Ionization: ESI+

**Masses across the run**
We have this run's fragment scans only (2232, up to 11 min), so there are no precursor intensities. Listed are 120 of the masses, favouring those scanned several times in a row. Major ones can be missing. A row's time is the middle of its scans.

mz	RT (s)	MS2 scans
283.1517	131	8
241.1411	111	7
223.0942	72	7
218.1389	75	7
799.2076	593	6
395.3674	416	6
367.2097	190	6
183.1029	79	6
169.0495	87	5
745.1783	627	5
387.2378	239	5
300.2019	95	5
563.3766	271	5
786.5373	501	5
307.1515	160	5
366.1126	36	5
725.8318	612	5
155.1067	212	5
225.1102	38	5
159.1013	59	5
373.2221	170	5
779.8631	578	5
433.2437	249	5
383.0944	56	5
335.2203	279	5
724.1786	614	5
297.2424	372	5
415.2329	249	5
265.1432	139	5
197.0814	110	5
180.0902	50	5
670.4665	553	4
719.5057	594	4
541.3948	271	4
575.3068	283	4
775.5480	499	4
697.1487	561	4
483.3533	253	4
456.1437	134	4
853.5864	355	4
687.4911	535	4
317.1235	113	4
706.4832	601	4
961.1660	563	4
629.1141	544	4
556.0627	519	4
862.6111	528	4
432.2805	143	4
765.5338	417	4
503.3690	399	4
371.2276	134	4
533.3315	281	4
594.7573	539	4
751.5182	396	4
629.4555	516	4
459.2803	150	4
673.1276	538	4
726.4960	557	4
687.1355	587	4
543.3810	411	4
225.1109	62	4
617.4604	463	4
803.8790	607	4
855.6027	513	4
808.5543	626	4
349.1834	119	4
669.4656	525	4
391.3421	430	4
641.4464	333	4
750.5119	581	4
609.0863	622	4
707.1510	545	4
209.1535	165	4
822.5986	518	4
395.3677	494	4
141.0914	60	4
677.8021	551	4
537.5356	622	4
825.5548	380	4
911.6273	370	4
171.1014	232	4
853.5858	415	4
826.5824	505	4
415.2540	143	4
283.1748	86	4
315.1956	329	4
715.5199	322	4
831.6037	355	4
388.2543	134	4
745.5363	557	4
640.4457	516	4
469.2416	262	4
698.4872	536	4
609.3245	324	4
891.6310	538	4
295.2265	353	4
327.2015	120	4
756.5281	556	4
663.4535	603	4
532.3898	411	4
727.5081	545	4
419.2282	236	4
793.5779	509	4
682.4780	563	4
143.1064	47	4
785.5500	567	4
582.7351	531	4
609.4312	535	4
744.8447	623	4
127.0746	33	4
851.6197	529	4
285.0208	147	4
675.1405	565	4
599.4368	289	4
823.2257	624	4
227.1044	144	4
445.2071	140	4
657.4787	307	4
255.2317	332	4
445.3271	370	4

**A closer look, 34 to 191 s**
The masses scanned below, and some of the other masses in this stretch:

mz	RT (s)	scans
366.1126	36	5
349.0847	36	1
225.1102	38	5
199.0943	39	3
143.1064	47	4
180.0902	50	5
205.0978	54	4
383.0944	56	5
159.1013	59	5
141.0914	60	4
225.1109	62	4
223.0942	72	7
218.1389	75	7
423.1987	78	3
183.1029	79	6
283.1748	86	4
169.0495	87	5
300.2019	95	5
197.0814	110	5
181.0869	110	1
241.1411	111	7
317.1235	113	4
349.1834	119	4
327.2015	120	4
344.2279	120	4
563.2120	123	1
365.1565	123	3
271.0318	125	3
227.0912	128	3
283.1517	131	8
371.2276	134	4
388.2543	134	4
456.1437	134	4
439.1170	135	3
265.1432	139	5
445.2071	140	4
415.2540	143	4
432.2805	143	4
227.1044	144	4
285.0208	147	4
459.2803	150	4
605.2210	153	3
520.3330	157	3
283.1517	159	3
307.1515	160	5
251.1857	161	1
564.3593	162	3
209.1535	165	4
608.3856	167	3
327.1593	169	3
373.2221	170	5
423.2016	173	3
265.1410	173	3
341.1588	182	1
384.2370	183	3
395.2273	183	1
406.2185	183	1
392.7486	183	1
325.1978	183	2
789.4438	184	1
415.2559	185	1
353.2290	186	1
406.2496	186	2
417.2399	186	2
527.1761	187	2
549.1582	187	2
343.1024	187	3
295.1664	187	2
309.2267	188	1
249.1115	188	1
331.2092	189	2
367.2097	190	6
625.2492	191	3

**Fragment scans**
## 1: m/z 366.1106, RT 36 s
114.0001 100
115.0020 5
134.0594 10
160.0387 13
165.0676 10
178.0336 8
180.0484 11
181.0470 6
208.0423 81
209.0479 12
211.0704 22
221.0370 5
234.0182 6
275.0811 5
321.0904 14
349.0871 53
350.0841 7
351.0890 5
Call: Likely Amoxicillin, CC1(C)SC2C(NC(=O)C(N)c3ccc(O)cc3)C(=O)N2C1C(=O)O or a close isomer (C16H19N3O5S, [M+H]+). (p = 0.80). Class: Peptidomimetics.
Annotated peaks:
114.0001: C4H4NOS+
134.0594: C8H8NO+
160.0387: C9H6NO2+
180.0484: C9H10NOS+ (C7H10N2O4 lost)
208.0423: C10H10NO2S+ (C6H10N2O3 lost)
211.0704: C9H11N2O4+ (C7H9NOS lost)
221.0370: C10H9N2O2S+ (C6H11NO3 lost)
234.0182: C6H8N3O5S+ (C10H12 lost)
321.0904: C15H17N2O4S+ (CH3NO lost)

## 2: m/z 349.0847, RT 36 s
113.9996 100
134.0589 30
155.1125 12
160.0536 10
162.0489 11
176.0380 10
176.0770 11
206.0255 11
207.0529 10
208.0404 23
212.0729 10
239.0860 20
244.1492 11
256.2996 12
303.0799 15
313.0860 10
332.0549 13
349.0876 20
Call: Comes out with scan 1, and together they fit one molecule, C16H19N3O5S, as [M+H]+ there and [M+H-NH3]+ here. Without that clue: Neutral losses: CH2O2 to 303.0799.

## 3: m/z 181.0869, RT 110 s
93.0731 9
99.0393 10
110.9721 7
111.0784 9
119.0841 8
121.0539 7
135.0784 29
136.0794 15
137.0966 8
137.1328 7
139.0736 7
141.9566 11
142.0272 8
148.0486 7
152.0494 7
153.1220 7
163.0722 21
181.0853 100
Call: Neutral losses: CO2 to 137.0966.

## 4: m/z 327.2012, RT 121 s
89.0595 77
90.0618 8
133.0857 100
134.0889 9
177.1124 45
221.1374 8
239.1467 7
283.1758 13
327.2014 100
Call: heptaethylene glycol, OCCOCCOCCOCCOCCOCCOCCO; C14H30O8, [M+H]+. No standard was run. (p = 0.96). Class: Organooxygen compounds.
Structure candidates for C14H30O8 [M+H]+, most likely first:
heptaethylene glycol, OCCOCCOCCOCCOCCOCCOCCO: 96%
something else: 4%
Annotated peaks:
89.0595: C4H9O2+ from *CCOCCO
133.0857: C6H13O3+ from *CCOCCOCCO
177.1124: C8H17O4+ from *CCOCCOCCOCCO
221.1374: C10H21O5+ from *CCOCCOCCOCCOCCO
283.1758: C12H27O7+ (C2H4O lost)
327.2014: C14H31O8+ precursor

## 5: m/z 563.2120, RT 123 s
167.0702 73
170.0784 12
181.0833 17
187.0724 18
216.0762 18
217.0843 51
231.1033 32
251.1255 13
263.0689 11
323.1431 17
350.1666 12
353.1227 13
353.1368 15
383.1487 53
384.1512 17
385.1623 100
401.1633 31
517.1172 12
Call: Neutral losses: C6H12O6 to 383.1487. Small ions: 167.0702 C9H11O3+.

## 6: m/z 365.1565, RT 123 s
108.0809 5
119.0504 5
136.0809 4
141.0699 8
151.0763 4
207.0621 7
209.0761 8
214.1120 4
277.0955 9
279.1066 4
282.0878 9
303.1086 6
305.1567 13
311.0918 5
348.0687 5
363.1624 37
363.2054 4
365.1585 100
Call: Appears at about the same time as scan 4, and the two masses fit one molecule, C14H30O8, as [M+H]+ there and [M+K]+ here. Going by this scan only: Small ions: 141.0699 C11H9+, 108.0809 C7H10N+.

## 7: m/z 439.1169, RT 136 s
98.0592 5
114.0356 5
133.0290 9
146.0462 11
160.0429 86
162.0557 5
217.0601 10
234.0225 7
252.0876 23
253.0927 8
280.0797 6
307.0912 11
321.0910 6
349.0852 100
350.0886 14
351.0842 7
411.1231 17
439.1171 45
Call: Ion formula probably C19H23N2O8S+. This ion alone may not settle the call. (p = 0.75).
Annotated peaks:
98.0592: C5H8NO+
133.0290: C8H5O2+
160.0429: C6H10NO2S+
162.0557: C9H8NO2+
217.0601: C11H9N2O3+
234.0225: C11H8NO3S+
252.0876: C12H14NO5+ (C7H9NO3S lost)
280.0797: C17H14NOS+
321.0910: C15H17N2O4S+ (C4H6O4 lost)
349.0852: C16H17N2O5S+ (C3H6O3 lost)
411.1231: C18H23N2O7S+ (CO lost)
439.1171: C19H23N2O8S+ precursor

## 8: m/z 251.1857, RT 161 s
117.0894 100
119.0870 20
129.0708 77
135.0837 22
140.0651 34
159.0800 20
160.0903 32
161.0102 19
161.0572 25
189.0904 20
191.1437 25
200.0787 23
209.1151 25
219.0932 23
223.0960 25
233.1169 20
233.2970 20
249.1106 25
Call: Unassigned.

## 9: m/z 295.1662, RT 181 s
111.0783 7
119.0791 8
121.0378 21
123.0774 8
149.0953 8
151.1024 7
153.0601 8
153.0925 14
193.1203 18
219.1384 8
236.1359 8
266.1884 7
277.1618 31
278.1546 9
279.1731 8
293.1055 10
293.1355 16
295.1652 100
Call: Ion formula probably C15H23N2O4+. A better scan would help confirm this.

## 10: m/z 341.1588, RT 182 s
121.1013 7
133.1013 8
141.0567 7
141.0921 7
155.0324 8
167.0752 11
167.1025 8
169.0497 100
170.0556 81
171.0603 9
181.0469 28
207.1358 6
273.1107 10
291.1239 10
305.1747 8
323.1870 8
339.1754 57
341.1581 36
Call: Ion formula probably C17H25O7+. A better scan would help confirm this. Some main peaks are unassigned, so the spectrum may be mixed.

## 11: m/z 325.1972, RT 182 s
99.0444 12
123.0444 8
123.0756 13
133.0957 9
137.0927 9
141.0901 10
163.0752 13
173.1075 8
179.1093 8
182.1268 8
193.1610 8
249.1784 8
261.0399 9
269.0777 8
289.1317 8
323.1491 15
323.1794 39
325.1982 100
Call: Small ions: 123.0444 C7H7O2+, 99.0444 C5H7O2+.

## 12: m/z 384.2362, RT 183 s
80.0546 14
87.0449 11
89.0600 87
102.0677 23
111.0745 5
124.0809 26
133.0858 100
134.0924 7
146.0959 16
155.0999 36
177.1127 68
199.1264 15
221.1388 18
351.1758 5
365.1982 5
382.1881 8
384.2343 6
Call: Small ions: 133.0858 C6H13O3+, 89.0600 C4H9O2+. Commonly read as 133.0858 (polyethylene glycol unit), 89.0600 (polyethylene glycol unit), though other structures fit.

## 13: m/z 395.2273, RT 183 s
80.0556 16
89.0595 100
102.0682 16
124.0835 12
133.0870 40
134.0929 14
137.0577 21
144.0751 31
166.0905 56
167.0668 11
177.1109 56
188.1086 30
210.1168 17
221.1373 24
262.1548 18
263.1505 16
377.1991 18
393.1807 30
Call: Small ions: 89.0595 C4H9O2+. Commonly read as 89.0595 (polyethylene glycol unit), though other structures fit.

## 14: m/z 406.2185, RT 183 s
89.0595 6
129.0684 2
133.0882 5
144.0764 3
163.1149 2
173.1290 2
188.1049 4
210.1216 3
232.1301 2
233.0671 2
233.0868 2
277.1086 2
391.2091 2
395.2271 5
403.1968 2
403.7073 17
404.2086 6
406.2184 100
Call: Small ions: 144.0764 C5H10N3O2+, 89.0595 C4H9O2+. Commonly read as 89.0595 (polyethylene glycol unit), though other structures fit.

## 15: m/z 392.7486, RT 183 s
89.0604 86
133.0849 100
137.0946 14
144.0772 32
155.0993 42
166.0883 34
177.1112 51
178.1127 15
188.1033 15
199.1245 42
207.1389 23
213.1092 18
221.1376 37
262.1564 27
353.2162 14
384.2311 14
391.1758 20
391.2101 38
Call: Small ions: 144.0772 C5H10N3O2+.

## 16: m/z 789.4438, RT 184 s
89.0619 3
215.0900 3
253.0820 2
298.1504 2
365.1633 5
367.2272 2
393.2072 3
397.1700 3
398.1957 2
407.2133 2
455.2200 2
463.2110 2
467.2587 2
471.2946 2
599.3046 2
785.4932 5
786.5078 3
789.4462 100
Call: Ion formula probably C34H70NaO18+. This ion alone may not settle the call.

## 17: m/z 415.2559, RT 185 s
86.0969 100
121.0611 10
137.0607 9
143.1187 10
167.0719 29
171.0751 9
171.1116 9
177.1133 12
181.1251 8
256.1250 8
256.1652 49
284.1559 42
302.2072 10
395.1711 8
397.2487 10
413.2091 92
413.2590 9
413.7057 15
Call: Ion formula probably C19H35N4O6+. A better scan would help confirm this.

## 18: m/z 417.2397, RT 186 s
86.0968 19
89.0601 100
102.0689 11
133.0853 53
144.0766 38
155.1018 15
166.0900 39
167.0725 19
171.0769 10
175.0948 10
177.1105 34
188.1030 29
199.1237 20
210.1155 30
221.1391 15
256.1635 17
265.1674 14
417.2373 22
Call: Small ions: 171.0769 C7H11N2O3+, 144.0766 C5H10N3O2+, 89.0601 C4H9O2+, 86.0968 C5H12N+. Commonly read as 89.0601 (polyethylene glycol unit), 86.0968 (leucine or isoleucine immonium), though other structures fit.

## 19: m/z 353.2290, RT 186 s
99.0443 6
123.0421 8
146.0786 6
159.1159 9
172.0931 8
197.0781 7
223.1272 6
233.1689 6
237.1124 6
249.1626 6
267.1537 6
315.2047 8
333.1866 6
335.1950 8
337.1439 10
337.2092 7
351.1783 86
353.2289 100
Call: Small ions: 99.0443 C5H7O2+.

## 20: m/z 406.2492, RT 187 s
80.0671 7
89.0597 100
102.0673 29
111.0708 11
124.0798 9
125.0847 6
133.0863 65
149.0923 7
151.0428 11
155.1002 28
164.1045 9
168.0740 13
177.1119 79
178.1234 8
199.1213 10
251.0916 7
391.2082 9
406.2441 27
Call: Small ions: 149.0923 C5H13N2O3+, 133.0863 C6H13O3+, 89.0597 C4H9O2+. Commonly read as 133.0863 (polyethylene glycol unit), 89.0597 (polyethylene glycol unit), though other structures fit.

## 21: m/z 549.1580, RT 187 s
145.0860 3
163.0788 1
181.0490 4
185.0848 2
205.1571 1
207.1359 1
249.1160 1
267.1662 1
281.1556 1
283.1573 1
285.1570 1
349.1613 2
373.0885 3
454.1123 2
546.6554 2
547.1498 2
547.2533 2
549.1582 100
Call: Ion formula C24H30NaO13+; adduct and structure open. This ion alone may not settle the call.

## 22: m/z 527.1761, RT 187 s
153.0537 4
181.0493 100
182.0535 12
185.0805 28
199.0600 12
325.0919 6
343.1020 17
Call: [M+H]+ of C24H30O13; a weak lead is COc1cc(C(=O)OCC2OC(Oc3cc(OC)c(OC)c(OC)c3)C(O)C(O)C2O)cc(OC)c1O or something close to it. (p = 0.53).
Structure candidates for C24H30O13 [M+H]+, most likely first:
COc1cc(C(=O)OCC2OC(Oc3cc(OC)c(OC)c(OC)c3)C(O)C(O)C2O)cc(OC)c1O: 12%
COc1cc(OC)c(OC2OC(COC(=O)c3cc(OC)c(O)c(OC)c3)C(O)C(O)C2O)c(OC)c1 (in silico): 4%
something else: 84%
Annotated peaks:
153.0537: C8H9O3+
181.0493: C9H9O4+
185.0805: C9H13O4+
199.0600: C9H11O5+
325.0919: C15H17O8+
343.1020: C15H19O9+ (C9H12O4 lost)

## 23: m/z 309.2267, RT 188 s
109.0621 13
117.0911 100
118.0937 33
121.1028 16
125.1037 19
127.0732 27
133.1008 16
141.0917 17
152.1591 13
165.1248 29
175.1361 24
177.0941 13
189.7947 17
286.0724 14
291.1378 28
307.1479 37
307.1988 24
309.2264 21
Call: Small ions: 117.0911 C6H13O2+.

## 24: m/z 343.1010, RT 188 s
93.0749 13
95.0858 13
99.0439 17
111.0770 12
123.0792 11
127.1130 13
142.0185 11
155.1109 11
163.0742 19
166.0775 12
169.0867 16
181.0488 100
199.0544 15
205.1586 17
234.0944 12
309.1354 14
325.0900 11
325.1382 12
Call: Neutral losses: H2O to 325.0900, C6H10O5 to 181.0488. Small ions: 99.0439 C5H7O2+, 95.0858 C7H11+. Candidate ion formulas, none certain: C9H20N4O8P+ 0.10.

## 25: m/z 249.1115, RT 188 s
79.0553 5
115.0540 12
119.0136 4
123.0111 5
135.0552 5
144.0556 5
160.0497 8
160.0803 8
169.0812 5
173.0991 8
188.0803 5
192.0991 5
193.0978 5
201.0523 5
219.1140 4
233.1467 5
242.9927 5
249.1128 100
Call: Ion formula C14H17O4+; adduct and structure open. A better scan would help confirm this.

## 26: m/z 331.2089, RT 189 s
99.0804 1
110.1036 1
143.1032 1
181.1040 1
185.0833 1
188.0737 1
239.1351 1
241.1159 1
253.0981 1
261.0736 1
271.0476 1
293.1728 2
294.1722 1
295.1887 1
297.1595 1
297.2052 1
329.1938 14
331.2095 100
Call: Small ions: 99.0804 C6H11O+.

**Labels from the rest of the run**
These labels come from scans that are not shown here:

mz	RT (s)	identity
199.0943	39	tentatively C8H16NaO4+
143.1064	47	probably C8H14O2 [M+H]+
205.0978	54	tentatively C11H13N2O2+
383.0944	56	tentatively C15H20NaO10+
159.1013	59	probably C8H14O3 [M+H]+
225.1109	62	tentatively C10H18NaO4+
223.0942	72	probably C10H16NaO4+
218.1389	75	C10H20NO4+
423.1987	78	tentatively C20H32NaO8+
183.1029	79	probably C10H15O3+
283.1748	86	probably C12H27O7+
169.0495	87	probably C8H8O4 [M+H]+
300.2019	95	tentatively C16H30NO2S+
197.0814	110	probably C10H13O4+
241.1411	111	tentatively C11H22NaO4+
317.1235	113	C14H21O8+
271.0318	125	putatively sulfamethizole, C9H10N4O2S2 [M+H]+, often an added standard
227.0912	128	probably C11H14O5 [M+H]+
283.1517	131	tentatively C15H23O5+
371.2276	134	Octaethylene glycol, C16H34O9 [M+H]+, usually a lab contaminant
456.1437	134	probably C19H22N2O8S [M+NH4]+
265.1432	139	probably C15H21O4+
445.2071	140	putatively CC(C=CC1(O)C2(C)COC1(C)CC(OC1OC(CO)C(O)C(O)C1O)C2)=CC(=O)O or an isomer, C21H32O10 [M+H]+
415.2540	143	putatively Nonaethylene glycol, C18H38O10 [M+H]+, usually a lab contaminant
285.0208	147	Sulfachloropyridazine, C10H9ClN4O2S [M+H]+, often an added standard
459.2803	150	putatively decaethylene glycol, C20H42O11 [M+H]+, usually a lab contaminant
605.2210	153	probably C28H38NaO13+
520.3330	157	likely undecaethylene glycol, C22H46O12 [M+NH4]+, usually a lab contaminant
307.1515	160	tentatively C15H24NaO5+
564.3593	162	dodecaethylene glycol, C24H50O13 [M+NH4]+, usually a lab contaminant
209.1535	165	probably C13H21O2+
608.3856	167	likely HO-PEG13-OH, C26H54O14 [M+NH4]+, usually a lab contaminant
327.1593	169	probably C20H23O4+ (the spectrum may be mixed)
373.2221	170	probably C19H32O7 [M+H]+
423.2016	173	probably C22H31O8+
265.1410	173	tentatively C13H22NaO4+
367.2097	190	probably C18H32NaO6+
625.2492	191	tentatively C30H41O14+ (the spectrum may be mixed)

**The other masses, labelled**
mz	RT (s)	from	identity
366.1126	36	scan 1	likely Amoxicillin or an isomer, C16H19N3O5S [M+H]+
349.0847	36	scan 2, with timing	probably [M+H-NH3]+ of the molecule that gives 366.1126 (likely Amoxicillin or an isomer)
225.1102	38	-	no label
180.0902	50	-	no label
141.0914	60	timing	probably [M+H-H2O]+ of the molecule that gives 159.1013 (C8H14O3)
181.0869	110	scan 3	no label
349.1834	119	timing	probably [M+Na]+ of the molecule that gives 327.2015 (heptaethylene glycol), usually a lab contaminant
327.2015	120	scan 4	heptaethylene glycol, C14H30O8 [M+H]+, usually a lab contaminant
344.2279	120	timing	probably [M+NH4]+ of the molecule that gives 327.2015 (heptaethylene glycol), usually a lab contaminant
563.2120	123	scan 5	no label
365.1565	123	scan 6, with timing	probably [M+K]+ of the molecule that gives 327.2015 (heptaethylene glycol), usually a lab contaminant
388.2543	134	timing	probably [M+NH4]+ of the molecule that gives 371.2276 (Octaethylene glycol), usually a lab contaminant
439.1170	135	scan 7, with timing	probably [M+H]+ of the molecule that gives 456.1437 (C19H22N2O8S)
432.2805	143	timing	probably [M+NH4]+ of the molecule that gives 415.2540 (putatively Nonaethylene glycol), usually a lab contaminant
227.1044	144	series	probably a PEG-type polymer or detergent, in a series 44.026 Da apart in neutral mass
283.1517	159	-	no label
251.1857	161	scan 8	no label
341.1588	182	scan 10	tentatively C17H25O7+ (the spectrum may be mixed)
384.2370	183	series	probably a PEG-type polymer or detergent, in a series 44.026 Da apart in neutral mass
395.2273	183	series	probably a PEG-type polymer or detergent, in a series 44.026 Da apart in neutral mass
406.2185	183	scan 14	no label
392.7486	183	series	probably a PEG-type polymer or detergent, in a series 44.026 Da apart in neutral mass
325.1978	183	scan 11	no label
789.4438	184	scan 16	tentatively C34H70NaO18+
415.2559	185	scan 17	tentatively C19H35N4O6+
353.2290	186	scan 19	no label
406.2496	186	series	probably a PEG-type polymer or detergent, in a series 44.026 Da apart in neutral mass
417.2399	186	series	probably a PEG-type polymer or detergent, in a series 44.026 Da apart in neutral mass
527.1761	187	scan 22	tentatively COc1cc(C(=O)OCC2OC(Oc3cc(OC)c(OC)c(OC)c3)C(O)C(O)C2O)cc(OC)c1O or an isomer, C24H30O13 [M+H]+
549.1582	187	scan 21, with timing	probably [M+Na]+ of the molecule that gives 527.1761 (C24H30O13)
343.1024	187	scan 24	no label
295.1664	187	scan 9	tentatively C15H23N2O4+
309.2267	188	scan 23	no label
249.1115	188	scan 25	probably C14H17O4+
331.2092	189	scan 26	no label

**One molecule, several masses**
- At 36 s, 2 masses probably come from one molecule, likely Amoxicillin or an isomer (C16H19N3O5S): 366.1126 [M+H]+ and 349.0847 [M+H-NH3]+.
- At 59 s, 2 masses probably come from one molecule, C8H14O3: 159.1013 [M+H]+ and 141.0914 [M+H-H2O]+.
- At 120 s, 4 masses probably come from one molecule, heptaethylene glycol (C14H30O8), usually a lab contaminant: 327.2015 [M+H]+, 349.1834 [M+Na]+, 344.2279 [M+NH4]+ and 365.1565 [M+K]+.
- At 134 s, 2 masses probably come from one molecule, Octaethylene glycol (C16H34O9), usually a lab contaminant: 371.2276 [M+H]+ and 388.2543 [M+NH4]+.
- At 134 s, 2 masses probably come from one molecule, C19H22N2O8S: 456.1437 [M+NH4]+ and 439.1170 [M+H]+.
- At 143 s, 2 masses probably come from one molecule, putatively Nonaethylene glycol (C18H38O10), usually a lab contaminant: 415.2540 [M+H]+ and 432.2805 [M+NH4]+.
- At 187 s, 2 masses probably come from one molecule, tentatively COc1cc(C(=O)OCC2OC(Oc3cc(OC)c(OC)c(OC)c3)C(O)C(O)C2O)cc(OC)c1O or an isomer (C24H30O13): 527.1761 [M+H]+ and 549.1582 [M+Na]+.